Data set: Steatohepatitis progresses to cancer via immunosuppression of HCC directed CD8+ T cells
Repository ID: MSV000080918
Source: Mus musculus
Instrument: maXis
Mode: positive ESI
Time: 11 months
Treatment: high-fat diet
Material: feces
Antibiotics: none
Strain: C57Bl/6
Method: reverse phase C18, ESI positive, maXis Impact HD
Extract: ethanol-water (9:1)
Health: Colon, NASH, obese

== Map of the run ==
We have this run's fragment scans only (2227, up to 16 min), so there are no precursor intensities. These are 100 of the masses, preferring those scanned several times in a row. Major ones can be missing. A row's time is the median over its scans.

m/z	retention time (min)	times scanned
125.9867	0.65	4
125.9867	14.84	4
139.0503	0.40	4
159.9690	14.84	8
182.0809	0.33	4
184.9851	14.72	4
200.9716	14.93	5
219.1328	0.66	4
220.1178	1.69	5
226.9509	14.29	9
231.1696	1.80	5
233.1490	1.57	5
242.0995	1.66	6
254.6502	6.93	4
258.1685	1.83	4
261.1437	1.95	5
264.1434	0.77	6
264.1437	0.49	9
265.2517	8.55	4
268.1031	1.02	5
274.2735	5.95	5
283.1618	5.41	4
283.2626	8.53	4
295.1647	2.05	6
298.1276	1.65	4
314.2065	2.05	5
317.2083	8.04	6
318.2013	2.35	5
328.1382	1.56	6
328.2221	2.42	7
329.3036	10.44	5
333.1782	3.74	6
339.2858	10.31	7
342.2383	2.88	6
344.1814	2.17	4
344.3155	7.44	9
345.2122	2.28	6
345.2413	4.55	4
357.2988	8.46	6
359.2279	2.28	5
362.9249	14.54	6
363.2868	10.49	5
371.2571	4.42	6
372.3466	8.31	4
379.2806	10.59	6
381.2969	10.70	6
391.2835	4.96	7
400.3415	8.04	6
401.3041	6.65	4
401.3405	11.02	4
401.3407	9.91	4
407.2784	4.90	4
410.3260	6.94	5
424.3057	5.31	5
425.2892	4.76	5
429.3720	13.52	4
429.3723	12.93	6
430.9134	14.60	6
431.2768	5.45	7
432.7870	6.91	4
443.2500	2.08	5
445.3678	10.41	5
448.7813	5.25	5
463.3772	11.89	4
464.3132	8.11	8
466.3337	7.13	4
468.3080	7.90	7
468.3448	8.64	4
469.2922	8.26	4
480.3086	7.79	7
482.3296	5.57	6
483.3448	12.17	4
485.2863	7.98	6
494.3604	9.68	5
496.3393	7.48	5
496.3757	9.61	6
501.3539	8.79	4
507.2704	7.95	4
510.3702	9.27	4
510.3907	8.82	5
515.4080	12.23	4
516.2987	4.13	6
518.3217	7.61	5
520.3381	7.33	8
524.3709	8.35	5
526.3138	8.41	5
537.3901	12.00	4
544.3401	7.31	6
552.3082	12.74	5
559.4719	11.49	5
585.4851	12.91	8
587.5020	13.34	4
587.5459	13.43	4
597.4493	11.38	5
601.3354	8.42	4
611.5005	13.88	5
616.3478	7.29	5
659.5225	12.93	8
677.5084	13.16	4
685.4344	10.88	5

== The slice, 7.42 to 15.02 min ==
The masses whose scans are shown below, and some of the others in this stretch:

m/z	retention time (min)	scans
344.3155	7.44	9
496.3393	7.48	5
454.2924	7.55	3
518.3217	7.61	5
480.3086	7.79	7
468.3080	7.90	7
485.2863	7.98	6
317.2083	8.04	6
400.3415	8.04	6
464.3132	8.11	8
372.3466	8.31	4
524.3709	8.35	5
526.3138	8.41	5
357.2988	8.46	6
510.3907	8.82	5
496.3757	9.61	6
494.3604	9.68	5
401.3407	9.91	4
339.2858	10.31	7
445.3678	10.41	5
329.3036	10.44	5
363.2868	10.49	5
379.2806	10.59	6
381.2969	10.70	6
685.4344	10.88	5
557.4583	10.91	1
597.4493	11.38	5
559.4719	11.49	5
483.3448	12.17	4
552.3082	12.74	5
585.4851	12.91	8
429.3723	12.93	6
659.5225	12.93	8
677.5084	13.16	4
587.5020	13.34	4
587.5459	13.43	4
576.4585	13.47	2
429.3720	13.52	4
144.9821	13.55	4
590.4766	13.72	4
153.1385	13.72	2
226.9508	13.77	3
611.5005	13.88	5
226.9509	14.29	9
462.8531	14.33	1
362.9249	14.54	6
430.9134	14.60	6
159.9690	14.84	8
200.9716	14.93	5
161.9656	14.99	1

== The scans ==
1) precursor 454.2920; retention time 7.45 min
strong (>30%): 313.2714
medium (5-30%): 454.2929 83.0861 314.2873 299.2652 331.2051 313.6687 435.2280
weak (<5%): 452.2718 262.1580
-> Composition C21H45NO7P+; not identified further.

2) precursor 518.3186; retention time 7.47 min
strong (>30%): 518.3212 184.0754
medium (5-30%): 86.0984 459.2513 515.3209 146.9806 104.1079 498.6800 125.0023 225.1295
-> Composition C24H50NNaO7P+; not identified further. A better scan would help confirm this.

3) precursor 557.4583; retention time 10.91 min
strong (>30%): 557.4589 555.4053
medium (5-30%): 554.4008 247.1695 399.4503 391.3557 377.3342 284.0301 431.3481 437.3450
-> No confident formula. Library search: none.

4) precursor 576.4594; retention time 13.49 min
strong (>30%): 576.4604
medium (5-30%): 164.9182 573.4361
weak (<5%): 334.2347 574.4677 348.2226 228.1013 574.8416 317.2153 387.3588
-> Composition C33H63NNaO5+; not identified further. This ion alone may not settle the call.

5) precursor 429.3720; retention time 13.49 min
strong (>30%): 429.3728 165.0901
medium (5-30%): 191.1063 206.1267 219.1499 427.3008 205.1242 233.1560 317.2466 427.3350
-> Tentative composition C29H49O2+.

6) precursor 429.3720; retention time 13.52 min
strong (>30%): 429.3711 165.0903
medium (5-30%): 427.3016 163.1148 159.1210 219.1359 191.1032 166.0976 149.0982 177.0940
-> Composition C29H49O2+; not identified further.

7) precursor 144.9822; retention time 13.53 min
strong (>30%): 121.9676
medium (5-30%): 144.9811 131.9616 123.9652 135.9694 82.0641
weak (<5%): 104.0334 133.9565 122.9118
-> Likely inorganic or metal-containing ion. Estimated probability 0.80.

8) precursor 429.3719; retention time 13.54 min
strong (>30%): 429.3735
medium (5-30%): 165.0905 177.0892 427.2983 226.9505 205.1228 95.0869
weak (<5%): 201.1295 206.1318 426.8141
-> Composition C29H49O2+; not identified further.

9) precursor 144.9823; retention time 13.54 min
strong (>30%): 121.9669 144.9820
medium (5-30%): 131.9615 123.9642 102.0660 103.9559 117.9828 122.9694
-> Likely inorganic or metal-containing ion. Estimated probability 0.80.

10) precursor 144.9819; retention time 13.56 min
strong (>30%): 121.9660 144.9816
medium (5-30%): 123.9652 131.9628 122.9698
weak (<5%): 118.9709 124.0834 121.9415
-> Likely inorganic or metal-containing ion. Estimated probability 0.80.

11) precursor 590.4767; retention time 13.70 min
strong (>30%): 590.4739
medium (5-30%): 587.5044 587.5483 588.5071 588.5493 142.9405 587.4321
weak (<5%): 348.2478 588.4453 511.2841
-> Tentative composition C34H65NNaO5+. This ion alone may not settle the call.

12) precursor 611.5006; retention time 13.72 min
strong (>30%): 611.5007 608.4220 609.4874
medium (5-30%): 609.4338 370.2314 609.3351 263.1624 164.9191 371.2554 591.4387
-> Tentative composition C40H67O4+. A better scan would help confirm this.

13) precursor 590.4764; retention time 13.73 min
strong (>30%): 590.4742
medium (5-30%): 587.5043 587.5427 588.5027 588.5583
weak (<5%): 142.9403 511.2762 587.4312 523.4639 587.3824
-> Tentative composition C34H65NNaO5+. A better scan would help confirm this.

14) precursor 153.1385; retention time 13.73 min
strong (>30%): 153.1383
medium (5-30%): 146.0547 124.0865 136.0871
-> Tentative composition C9H17N2+. A better scan would help confirm this.

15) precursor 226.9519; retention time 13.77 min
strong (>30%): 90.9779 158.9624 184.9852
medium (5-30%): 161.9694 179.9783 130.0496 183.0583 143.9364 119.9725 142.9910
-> Likely salt cluster ion. Estimated probability 0.65.

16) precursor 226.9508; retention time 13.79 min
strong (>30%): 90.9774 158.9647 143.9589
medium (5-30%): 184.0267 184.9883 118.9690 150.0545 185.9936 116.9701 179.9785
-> Likely salt cluster ion. Estimated probability 0.65.

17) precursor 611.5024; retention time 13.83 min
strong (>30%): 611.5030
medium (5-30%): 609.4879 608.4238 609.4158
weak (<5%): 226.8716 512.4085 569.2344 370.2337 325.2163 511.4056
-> Tentative composition C40H67O4+.

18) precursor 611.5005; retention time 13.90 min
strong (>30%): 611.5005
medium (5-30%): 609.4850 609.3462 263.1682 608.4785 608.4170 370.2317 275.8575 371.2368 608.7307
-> Tentative composition C40H67O4+. A better scan would help confirm this.

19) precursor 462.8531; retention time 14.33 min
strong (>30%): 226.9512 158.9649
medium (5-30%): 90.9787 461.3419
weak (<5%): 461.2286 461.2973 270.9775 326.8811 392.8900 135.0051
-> Likely inorganic or metal-containing ion. Estimated probability 0.80.

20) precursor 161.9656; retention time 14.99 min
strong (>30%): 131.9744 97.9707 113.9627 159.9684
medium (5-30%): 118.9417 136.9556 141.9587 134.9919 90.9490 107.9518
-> Likely inorganic or metal-containing ion. Estimated probability 0.65.

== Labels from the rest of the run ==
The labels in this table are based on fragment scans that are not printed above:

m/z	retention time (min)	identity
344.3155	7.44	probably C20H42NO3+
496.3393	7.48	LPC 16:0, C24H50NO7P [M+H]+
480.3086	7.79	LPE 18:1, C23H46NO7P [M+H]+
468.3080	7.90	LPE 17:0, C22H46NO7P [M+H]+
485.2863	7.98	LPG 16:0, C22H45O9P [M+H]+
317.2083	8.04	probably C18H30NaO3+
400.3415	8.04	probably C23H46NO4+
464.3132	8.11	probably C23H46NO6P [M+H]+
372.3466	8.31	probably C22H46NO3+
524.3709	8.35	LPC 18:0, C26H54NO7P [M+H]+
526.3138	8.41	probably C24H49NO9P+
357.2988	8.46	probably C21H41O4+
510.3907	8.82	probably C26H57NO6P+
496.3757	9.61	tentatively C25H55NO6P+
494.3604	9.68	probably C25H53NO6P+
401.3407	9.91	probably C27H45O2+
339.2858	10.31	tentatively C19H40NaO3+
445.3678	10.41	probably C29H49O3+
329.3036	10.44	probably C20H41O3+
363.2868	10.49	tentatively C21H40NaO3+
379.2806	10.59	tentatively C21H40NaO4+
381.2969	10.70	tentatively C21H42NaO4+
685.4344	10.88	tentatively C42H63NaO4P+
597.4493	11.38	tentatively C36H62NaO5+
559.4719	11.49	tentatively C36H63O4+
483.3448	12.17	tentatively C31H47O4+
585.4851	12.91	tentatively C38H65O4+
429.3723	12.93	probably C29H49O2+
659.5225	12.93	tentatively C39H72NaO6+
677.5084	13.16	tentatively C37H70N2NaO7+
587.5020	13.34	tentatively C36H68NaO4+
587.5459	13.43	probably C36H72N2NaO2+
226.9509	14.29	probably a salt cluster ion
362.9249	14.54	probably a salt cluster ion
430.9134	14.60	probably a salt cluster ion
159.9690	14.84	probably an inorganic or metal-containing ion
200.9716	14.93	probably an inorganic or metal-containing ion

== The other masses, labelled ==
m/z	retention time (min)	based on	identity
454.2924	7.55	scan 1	probably C21H45NO7P+
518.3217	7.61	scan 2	probably C24H50NNaO7P+
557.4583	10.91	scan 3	unassigned
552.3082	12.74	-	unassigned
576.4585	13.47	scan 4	probably C33H63NNaO5+
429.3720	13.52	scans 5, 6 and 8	tentatively C29H49O2+
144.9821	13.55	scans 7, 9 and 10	probably an inorganic or metal-containing ion
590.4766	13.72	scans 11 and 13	tentatively C34H65NNaO5+
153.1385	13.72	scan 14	tentatively C9H17N2+
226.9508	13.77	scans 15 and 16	probably a salt cluster ion
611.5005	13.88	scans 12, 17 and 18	tentatively C40H67O4+
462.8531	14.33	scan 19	probably an inorganic or metal-containing ion
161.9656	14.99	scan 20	probably an inorganic or metal-containing ion